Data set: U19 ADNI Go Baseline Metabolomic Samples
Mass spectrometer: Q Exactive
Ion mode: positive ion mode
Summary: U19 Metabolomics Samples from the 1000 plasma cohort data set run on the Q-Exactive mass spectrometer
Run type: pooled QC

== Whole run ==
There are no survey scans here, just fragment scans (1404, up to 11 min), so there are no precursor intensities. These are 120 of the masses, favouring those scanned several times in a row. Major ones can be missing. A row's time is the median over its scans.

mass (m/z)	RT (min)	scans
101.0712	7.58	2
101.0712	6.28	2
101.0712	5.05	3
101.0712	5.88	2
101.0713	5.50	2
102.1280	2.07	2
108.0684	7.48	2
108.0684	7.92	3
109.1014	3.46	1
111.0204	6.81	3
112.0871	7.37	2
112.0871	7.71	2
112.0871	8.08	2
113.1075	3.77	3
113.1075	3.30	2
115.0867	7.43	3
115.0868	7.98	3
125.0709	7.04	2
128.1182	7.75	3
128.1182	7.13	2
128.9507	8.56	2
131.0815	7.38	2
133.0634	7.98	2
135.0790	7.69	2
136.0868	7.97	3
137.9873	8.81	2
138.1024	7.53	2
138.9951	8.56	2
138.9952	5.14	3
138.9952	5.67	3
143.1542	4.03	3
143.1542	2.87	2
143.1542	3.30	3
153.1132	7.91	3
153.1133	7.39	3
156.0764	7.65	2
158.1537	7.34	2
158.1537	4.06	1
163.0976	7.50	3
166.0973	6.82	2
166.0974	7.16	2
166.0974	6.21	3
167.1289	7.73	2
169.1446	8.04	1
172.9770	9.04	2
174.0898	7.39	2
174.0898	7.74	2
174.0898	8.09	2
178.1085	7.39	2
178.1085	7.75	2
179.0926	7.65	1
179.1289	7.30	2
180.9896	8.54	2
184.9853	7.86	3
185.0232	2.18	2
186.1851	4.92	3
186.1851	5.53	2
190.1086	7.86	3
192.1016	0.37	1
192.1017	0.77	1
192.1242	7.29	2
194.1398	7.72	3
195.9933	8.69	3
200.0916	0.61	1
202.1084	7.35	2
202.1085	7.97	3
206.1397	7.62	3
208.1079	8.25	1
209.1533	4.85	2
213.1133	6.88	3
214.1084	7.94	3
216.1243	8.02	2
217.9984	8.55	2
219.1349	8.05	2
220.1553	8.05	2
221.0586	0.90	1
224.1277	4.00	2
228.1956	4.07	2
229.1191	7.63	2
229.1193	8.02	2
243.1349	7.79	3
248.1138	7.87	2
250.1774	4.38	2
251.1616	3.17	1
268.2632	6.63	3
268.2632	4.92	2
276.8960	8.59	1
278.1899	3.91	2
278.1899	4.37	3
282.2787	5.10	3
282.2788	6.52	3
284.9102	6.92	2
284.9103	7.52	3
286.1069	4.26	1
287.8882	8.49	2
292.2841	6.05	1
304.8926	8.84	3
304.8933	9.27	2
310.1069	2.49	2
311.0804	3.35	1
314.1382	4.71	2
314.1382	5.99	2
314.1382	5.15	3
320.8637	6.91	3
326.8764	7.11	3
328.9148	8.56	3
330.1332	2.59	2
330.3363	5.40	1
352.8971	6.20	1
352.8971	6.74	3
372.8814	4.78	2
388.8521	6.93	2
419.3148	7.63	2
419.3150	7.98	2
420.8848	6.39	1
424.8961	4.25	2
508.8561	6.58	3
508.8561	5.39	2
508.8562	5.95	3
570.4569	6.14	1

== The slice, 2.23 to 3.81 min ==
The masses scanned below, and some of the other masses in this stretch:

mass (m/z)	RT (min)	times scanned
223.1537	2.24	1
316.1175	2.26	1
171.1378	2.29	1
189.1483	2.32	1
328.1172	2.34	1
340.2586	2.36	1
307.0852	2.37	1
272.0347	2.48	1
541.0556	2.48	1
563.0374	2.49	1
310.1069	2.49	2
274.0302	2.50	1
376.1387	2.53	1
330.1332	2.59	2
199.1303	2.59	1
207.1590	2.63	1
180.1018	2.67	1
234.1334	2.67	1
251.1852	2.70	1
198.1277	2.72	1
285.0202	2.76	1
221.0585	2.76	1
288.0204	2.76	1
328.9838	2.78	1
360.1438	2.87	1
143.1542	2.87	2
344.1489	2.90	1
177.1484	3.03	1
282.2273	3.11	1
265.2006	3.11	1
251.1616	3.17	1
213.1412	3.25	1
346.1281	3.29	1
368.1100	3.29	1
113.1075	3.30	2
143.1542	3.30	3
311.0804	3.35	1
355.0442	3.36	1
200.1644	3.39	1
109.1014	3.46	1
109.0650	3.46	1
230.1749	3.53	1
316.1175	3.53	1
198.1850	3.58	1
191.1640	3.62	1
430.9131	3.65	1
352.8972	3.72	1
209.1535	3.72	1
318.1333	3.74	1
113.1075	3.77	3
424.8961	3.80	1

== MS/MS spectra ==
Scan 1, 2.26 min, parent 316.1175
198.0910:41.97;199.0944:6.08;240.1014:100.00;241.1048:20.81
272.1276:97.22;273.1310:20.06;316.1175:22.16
Best ion formula, uncertain: C17H18NO5+. Confidence 0.52.
Fragment ions:
m/z 198.0910 C13H12NO+
m/z 240.1014 C15H14NO2+ (loss of C2H4O3)
m/z 272.1276 C16H18NO3+ (loss of CO2)
m/z 316.1175 C17H18NO5+ (precursor)

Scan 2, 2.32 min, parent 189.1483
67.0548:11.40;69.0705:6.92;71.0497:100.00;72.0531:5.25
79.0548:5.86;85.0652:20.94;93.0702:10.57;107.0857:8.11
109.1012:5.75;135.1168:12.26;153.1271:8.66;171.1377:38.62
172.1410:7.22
C10H21O3+; most likely C10H20O3 as [M+H]+. No structure assigned. Confidence 0.96.
Fragment ions:
m/z 67.0548 C5H7+
m/z 69.0705 C5H9+
m/z 71.0497 C4H7O+
m/z 79.0548 C6H7+
m/z 85.0652 C5H9O+
m/z 93.0702 C7H9+
m/z 107.0857 C8H11+
m/z 109.1012 C8H13+
m/z 135.1168 C10H15+ (loss of 3 H2O)
m/z 153.1271 C10H17O+ (loss of 2 H2O)
m/z 171.1377 C10H19O2+ (loss of H2O)
Chance of each structure for C10H20O3 [M+H]+:
10-Hydroxydecanoic acid, O=C(O)CCCCCCCCCO 6%
2,6-Dimethyl-7-octene-2,3,6-triol, C=CC(C)(O)CCC(O)C(C)(C)O 4%
none of these 90%

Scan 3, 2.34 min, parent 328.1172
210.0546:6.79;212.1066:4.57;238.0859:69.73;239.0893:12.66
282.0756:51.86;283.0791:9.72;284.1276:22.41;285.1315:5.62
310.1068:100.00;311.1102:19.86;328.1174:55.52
C18H18NO5+; most likely C18H17NO5 as [M+H]+. No structure assigned. Confidence 0.98.
Fragment ions:
m/z 210.0546 C13H8NO2+
m/z 212.1066 C14H14NO+
m/z 238.0859 C15H12NO2+ (loss of C3H6O3)
m/z 282.0756 C16H12NO4+ (loss of C2H6O)
m/z 284.1276 C17H18NO3+ (loss of CO2)
m/z 310.1068 C18H16NO4+ (loss of H2O)
m/z 328.1174 C18H18NO5+ (precursor)

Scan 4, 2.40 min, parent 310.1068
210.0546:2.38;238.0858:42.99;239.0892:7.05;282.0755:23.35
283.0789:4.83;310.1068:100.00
Best ion formula, uncertain: C18H16NO4+. Confidence 0.58.
Fragment ions:
m/z 210.0546 C13H8NO2+
m/z 238.0858 C15H12NO2+ (loss of C3H4O2)
m/z 282.0755 C16H12NO4+ (loss of C2H4)
m/z 310.1068 C18H16NO4+ (precursor)

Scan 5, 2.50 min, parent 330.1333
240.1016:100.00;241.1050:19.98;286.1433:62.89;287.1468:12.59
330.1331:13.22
C18H20NO5+; most likely C18H19NO5 as [M+H]+. No structure assigned. Confidence 0.74.
Fragment ions:
m/z 240.1016 C15H14NO2+ (loss of C3H6O3)
m/z 286.1433 C17H20NO3+ (loss of CO2)
m/z 330.1331 C18H20NO5+ (precursor)

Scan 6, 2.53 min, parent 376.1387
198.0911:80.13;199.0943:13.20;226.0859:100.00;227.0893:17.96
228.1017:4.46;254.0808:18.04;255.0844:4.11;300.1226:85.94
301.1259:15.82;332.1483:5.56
Ion formula C19H22NO7+; adduct and structure open. Confidence 0.99.
Fragment ions:
m/z 198.0911 C13H12NO+
m/z 226.0859 C14H12NO2+
m/z 228.1017 C14H14NO2+
m/z 254.0808 C15H12NO3+
m/z 300.1226 C17H18NO4+ (loss of C2H4O3)
m/z 332.1483 C18H22NO5+ (loss of CO2)

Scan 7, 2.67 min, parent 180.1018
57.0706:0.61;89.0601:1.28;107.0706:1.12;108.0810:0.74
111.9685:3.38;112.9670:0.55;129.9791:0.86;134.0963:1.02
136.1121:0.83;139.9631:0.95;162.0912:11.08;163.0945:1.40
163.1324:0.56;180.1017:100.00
C10H14NO2+; most likely C10H13NO2 as [M+H]+. No structure assigned. Confidence 0.94.
Fragment ions:
m/z 57.0706 C4H9+
m/z 108.0810 C7H10N+ (loss of C3H4O2)
m/z 134.0963 C9H12N+ (loss of CH2O2)
m/z 136.1121 C9H14N+ (loss of CO2)
m/z 162.0912 C10H12NO+ (loss of H2O)
m/z 180.1017 C10H14NO2+ (precursor)

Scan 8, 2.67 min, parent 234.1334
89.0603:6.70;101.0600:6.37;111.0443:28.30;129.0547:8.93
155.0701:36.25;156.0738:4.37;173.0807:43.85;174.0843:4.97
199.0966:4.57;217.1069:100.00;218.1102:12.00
Ion formula C10H20NO5+; adduct and structure open. Confidence 1.00.
Fragment ions:
m/z 89.0603 C4H9O2+
m/z 101.0600 C5H9O2+
m/z 111.0443 C6H7O2+
m/z 129.0547 C6H9O3+
m/z 155.0701 C8H11O3+
m/z 173.0807 C8H13O4+ (loss of C2H7NO)
m/z 199.0966 C10H15O4+ (loss of H2O + NH3)
m/z 217.1069 C10H17O5+ (loss of NH3)

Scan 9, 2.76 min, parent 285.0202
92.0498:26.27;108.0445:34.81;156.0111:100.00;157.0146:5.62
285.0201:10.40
Sulfachloropyridazine, C10H9ClN4O2S, [M+H]+, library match (level 2). SMILES Nc1ccc(S(=O)(=O)Nc2ccc(Cl)nn2)cc1 The spectrum does not separate it from Sulfaclozine (Nc1ccc(S(=O)(=O)Nc2cncc(Cl)n2)cc1). Compound class: Benzenoids > Benzene and substituted derivatives.
Fragment ions:
m/z 92.0498 C6H6N+
m/z 108.0445 C6H6NO+
m/z 156.0111 C6H6NO2S+
m/z 285.0201 C10H10ClN4O2S+ (precursor)

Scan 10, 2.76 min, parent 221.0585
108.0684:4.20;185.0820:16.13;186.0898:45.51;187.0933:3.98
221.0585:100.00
C10H10ClN4+; most likely C10H9ClN4 as [M+H]+. No structure assigned. Confidence 0.98.
Fragment ions:
m/z 185.0820 C10H9N4+ (loss of HCl)
m/z 186.0898 C10H10N4+•
m/z 221.0585 C10H10ClN4+ (precursor)
Chance of each structure for C10H9ClN4 [M+H]+:
4-N-(6-chloropyridazin-3-yl)benzene-1,4-diamine, Nc1ccc(Nc2ccc(Cl)nn2)cc1 15%
4-N-(5-chloropyrimidin-2-yl)benzene-1,4-diamine, Nc1ccc(Nc2ncc(Cl)cn2)cc1 4%
Nc1ccc(Nc2nccc(Cl)n2)cc1 (in silico) 3%
none of these 78%

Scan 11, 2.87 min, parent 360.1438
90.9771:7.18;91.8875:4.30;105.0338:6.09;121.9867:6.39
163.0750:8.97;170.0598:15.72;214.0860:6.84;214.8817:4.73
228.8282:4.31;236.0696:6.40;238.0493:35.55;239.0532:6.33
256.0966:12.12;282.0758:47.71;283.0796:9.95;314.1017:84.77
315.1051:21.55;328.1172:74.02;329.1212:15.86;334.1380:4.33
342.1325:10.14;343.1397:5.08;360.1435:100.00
C19H22NO6+; most likely C19H21NO6 as [M+H]+. No structure assigned. Confidence 0.97.
Fragment ions:
m/z 105.0338 C7H5O+
m/z 163.0750 C10H11O2+
m/z 170.0598 C11H8NO+
m/z 214.0860 C13H12NO2+
m/z 256.0966 C15H14NO3+
m/z 282.0758 C16H12NO4+
m/z 314.1017 C17H16NO5+ (loss of C2H6O)
m/z 328.1172 C18H18NO5+ (loss of CH4O)
m/z 360.1435 C19H22NO6+ (precursor)

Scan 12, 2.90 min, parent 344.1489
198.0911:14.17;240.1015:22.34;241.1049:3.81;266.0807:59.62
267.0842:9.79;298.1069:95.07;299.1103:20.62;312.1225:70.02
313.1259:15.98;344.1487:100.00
C19H22NO5+; most likely C19H21NO5 as [M+H]+. No structure assigned. Confidence 0.92.
Fragment ions:
m/z 198.0911 C13H12NO+
m/z 240.1015 C15H14NO2+
m/z 266.0807 C16H12NO3+
m/z 298.1069 C17H16NO4+ (loss of C2H6O)
m/z 312.1225 C18H18NO4+ (loss of CH4O)
m/z 344.1487 C19H22NO5+ (precursor)

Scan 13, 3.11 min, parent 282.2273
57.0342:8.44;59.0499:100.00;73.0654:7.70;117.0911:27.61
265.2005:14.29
C13H32NO5+; most likely C13H28O5 as [M+NH4]+. No structure assigned. Confidence 0.98. Class: Organooxygen compounds.
Fragment ions:
m/z 57.0342 C3H5O+
m/z 59.0499 C3H7O+
m/z 73.0654 C4H9O+
m/z 117.0911 C6H13O2+
m/z 265.2005 C13H29O5+ (loss of NH3)
Chance of each structure for C13H28O5 [M+NH4]+:
3-[3-[3-(3-methoxypropoxy)propoxy]propoxy]propan-1-ol, COCCCOCCCOCCCOCCCO 10%
COCC(C)OCC(C)OCC(C)OCC(C)O 6%
none of these 84%

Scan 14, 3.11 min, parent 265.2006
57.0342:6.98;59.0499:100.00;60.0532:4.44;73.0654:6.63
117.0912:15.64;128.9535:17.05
Comes out with scan 13, and together they fit one molecule, C13H28O5, as [M+NH4]+ there and [M+H]+ here. So this ion is probably C13H29O5+.
Fragment ions:
m/z 57.0342 C3H5O+
m/z 59.0499 C3H7O+
m/z 73.0654 C4H9O+
m/z 117.0912 C6H13O2+
Chance of each structure for C13H28O5 [M+H]+:
COCC(C)OCC(C)OCC(C)OCC(C)O 9%
2-[2-[2-(2-methoxypropoxy)propoxy]propoxy]propan-1-ol, COC(C)COC(C)COC(C)COC(C)CO 8%
none of these 83%

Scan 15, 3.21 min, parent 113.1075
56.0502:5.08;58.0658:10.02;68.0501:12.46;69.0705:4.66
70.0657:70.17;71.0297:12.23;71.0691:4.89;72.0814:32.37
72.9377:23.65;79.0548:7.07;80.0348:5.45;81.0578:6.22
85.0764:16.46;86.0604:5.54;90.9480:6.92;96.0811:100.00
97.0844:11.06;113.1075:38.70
Ion formula C6H13N2+; adduct and structure open. Confidence 1.00.
Fragment ions:
m/z 56.0502 C3H6N+ (loss of C3H7N)
m/z 58.0658 C3H8N+ (loss of C3H5N)
m/z 68.0501 C4H6N+ (loss of C2H7N)
m/z 69.0705 C5H9+ (loss of CH4N2)
m/z 70.0657 C4H8N+ (loss of C2H5N)
m/z 72.0814 C4H10N+ (loss of C2H3N)
m/z 85.0764 C4H9N2+ (loss of C2H4)
m/z 96.0811 C6H10N+ (loss of NH3)
m/z 113.1075 C6H13N2+ (precursor)

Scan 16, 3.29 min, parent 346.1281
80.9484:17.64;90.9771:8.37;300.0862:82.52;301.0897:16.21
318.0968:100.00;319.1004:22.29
C18H20NO6+; most likely C18H19NO6 as [M+H]+. No structure assigned. Confidence 0.95.
Fragment ions:
m/z 300.0862 C16H14NO5+ (loss of C2H6O)
m/z 318.0968 C16H16NO6+ (loss of C2H4)

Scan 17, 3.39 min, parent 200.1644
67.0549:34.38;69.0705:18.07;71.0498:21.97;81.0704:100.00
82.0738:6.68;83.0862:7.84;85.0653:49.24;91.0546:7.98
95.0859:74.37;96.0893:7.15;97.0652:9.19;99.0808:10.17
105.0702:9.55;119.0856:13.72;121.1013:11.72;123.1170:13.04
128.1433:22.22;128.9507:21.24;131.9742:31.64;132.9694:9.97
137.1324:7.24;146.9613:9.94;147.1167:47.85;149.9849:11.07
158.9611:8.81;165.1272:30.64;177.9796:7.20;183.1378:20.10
Ion formula C11H22NO2+; adduct and structure open. Confidence 0.96.
Fragment ions:
m/z 67.0549 C5H7+
m/z 69.0705 C5H9+
m/z 71.0498 C4H7O+
m/z 81.0704 C6H9+
m/z 83.0862 C6H11+
m/z 85.0653 C5H9O+
m/z 91.0546 C7H7+
m/z 95.0859 C7H11+
m/z 97.0652 C6H9O+
m/z 99.0808 C6H11O+
m/z 105.0702 C8H9+
m/z 119.0856 C9H11+
m/z 121.1013 C9H13+
m/z 123.1170 C9H15+ (loss of C2H7NO2)
m/z 137.1324 C10H17+ (loss of CH5NO2)
m/z 147.1167 C11H15+ (loss of 2 H2O + NH3)
m/z 165.1272 C11H17O+ (loss of H2O + NH3)
m/z 183.1378 C11H19O2+ (loss of NH3)

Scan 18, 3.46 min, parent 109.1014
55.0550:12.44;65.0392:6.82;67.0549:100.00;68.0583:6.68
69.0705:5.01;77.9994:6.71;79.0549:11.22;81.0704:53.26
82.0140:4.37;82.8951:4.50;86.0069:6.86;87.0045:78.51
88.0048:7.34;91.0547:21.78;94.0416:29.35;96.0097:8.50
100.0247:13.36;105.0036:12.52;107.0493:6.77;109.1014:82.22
Ion formula C8H13+; adduct and structure open. Possibly formed in the source. Confidence 0.95.
Fragment ions:
m/z 55.0550 C4H7+ (loss of C4H6)
m/z 65.0392 C5H5+ (loss of C3H8)
m/z 67.0549 C5H7+ (loss of C3H6)
m/z 69.0705 C5H9+ (loss of C3H4)
m/z 79.0549 C6H7+ (loss of C2H6)
m/z 81.0704 C6H9+ (loss of C2H4)
m/z 109.1014 C8H13+ (precursor)

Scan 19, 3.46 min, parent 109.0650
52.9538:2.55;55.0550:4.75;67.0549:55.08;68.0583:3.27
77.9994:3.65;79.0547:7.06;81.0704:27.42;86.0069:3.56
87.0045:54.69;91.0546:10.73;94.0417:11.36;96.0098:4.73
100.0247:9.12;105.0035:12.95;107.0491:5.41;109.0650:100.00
Ion formula C7H9O+; adduct and structure open. Confidence 1.00.
Fragment ions:
m/z 55.0550 C4H7+ (loss of C3H2O)
m/z 67.0549 C5H7+ (loss of C2H2O)
m/z 79.0547 C6H7+ (loss of CH2O)
m/z 81.0704 C6H9+ (loss of CO)
m/z 91.0546 C7H7+ (loss of H2O)
m/z 94.0417 C6H6O+•
m/z 109.0650 C7H9O+ (precursor)
Chance of each structure for C7H8O [M+H]+:
Benzyl alcohol, OCc1ccccc1 6%
2-propenylfuran, CC=Cc1ccco1 4%
none of these 90%

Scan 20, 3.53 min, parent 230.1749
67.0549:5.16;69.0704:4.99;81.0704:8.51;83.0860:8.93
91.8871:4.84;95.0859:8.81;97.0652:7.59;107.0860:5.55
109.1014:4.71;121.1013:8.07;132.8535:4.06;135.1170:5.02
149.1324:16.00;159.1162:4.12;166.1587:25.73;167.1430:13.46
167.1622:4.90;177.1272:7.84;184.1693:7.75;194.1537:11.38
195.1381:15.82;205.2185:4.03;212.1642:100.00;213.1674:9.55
C12H24NO3+; most likely C12H23NO3 as [M+H]+. No structure assigned. Confidence 0.95. Class: Fatty Acyls.
Fragment ions:
m/z 67.0549 C5H7+
m/z 69.0704 C5H9+
m/z 81.0704 C6H9+
m/z 83.0860 C6H11+
m/z 95.0859 C7H11+
m/z 97.0652 C6H9O+
m/z 107.0860 C8H11+
m/z 109.1014 C8H13+
m/z 121.1013 C9H13+
m/z 135.1170 C10H15+
m/z 149.1324 C11H17+
m/z 159.1162 C12H15+
m/z 166.1587 C11H20N+ (loss of CH2O2 + H2O)
m/z 167.1430 C11H19O+ (loss of CH5NO2)
m/z 177.1272 C12H17O+ (loss of 2 H2O + NH3)
m/z 184.1693 C11H22NO+ (loss of CH2O2)
m/z 194.1537 C12H20NO+ (loss of 2 H2O)
m/z 195.1381 C12H19O2+ (loss of H2O + NH3)
m/z 212.1642 C12H22NO2+ (loss of H2O)
Chance of each structure for C12H23NO3 [M+H]+:
12-amino-12-oxododecanoic acid, NC(=O)CCCCCCCCCCC(=O)O (in silico) 21%
none of these 79%

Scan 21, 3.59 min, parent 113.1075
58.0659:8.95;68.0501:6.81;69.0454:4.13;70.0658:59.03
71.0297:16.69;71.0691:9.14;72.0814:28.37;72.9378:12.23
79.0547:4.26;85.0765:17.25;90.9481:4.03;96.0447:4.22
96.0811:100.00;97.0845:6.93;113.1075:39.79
Ion formula C6H13N2+; adduct and structure open. Confidence 1.00.
Fragment ions:
m/z 58.0659 C3H8N+ (loss of C3H5N)
m/z 68.0501 C4H6N+ (loss of C2H7N)
m/z 69.0454 C3H5N2+ (loss of C3H8)
m/z 70.0658 C4H8N+ (loss of C2H5N)
m/z 72.0814 C4H10N+ (loss of C2H3N)
m/z 85.0765 C4H9N2+ (loss of C2H4)
m/z 96.0811 C6H10N+ (loss of NH3)
m/z 113.1075 C6H13N2+ (precursor)

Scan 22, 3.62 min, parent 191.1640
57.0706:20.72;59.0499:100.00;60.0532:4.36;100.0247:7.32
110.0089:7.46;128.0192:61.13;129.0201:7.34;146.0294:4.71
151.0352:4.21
C10H23O3+; most likely C10H22O3 as [M+H]+. No structure assigned. Confidence 0.92. Class: Organooxygen compounds.
Fragment ions:
m/z 57.0706 C4H9+
m/z 59.0499 C3H7O+
Chance of each structure for C10H22O3 [M+H]+:
1-(1-butoxypropan-2-yloxy)propan-2-ol, CCCCOCC(C)OCC(C)O 27%
2-(2-butoxypropoxy)propan-1-ol, CCCCOC(C)COC(C)CO 5%
3-(3-butoxypropoxy)propan-1-ol, CCCCOCCCOCCCO (in silico) 3%
1-(2-butoxypropoxy)propan-2-ol, CCCCOC(C)COCC(C)O 3%
none of these 62%

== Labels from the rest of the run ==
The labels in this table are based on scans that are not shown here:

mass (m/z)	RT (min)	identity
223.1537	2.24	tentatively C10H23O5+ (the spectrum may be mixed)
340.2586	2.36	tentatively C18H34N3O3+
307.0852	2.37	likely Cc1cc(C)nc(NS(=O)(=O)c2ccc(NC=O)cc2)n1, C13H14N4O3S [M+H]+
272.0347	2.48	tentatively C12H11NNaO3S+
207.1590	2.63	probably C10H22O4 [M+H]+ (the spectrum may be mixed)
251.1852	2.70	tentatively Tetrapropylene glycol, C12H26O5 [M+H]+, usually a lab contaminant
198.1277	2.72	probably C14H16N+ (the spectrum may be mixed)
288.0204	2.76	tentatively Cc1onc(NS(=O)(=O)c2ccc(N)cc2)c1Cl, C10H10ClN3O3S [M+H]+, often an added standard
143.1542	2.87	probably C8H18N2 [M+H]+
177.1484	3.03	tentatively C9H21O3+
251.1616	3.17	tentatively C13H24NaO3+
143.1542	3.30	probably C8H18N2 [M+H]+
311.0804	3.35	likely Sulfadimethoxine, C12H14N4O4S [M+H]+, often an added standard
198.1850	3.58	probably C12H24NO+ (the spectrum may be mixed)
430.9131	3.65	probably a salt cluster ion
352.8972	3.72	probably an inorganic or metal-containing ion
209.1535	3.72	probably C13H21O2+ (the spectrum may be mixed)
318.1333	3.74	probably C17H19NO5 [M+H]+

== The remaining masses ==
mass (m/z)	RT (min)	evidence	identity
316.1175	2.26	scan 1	tentatively C17H18NO5+
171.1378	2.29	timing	probably [M+H-H2O]+ of the molecule that gives 189.1483 (C10H20O3)
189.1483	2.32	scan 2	probably C10H20O3 [M+H]+
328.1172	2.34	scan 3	probably C18H17NO5 [M+H]+
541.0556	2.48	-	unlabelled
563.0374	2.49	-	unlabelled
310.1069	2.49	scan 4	tentatively C18H16NO4+
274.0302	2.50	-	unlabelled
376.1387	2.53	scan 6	C19H22NO7+
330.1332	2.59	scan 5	probably C18H19NO5 [M+H]+
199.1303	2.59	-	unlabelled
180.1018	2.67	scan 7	probably C10H13NO2 [M+H]+
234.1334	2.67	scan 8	C10H20NO5+
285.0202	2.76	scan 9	putatively Sulfachloropyridazine or an isomer, C10H9ClN4O2S [M+H]+, often an added standard
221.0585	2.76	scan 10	probably C10H9ClN4 [M+H]+
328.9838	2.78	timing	probably [M+2Na-H]+ of the molecule that gives 285.0202 (putatively Sulfachloropyridazine or an isomer), often an added standard
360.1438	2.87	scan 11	probably C19H21NO6 [M+H]+
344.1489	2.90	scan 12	probably C19H21NO5 [M+H]+
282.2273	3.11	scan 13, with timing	probably [M+NH4]+ of the molecule that gives 265.2006 (C13H28O5)
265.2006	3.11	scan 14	probably C13H28O5 [M+H]+
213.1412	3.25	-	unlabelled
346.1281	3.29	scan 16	probably C18H19NO6 [M+H]+
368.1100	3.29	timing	probably [M+Na]+ of the molecule that gives 346.1281 (C18H19NO6)
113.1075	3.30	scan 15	C6H13N2+
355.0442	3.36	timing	probably [M+2Na-H]+ of the molecule that gives 311.0804 (likely Sulfadimethoxine), often an added standard
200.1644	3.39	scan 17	C11H22NO2+
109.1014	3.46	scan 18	probably C8H13+
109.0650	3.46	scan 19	C7H9O+
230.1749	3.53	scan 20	probably C12H23NO3 [M+H]+
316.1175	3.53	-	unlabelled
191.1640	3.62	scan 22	probably C10H22O3 [M+H]+
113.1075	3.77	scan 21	C6H13N2+
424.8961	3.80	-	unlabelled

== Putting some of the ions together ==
- At 2.32 min, 2 masses probably come from one molecule, C10H20O3: 189.1483 [M+H]+ and 171.1378 [M+H-H2O]+.
- At 2.76 min, 2 masses probably come from one molecule, putatively Sulfachloropyridazine or an isomer (C10H9ClN4O2S), often an added standard: 285.0202 [M+H]+ and 328.9838 [M+2Na-H]+.
- At 3.11 min, 2 masses probably come from one molecule, C13H28O5: 265.2006 [M+H]+ and 282.2273 [M+NH4]+.
- At 3.29 min, 2 masses probably come from one molecule, C18H19NO6: 346.1281 [M+H]+ and 368.1100 [M+Na]+.
- At 3.35 min, 2 masses probably come from one molecule, likely Sulfadimethoxine (C12H14N4O4S), often an added standard: 311.0804 [M+H]+ and 355.0442 [M+2Na-H]+.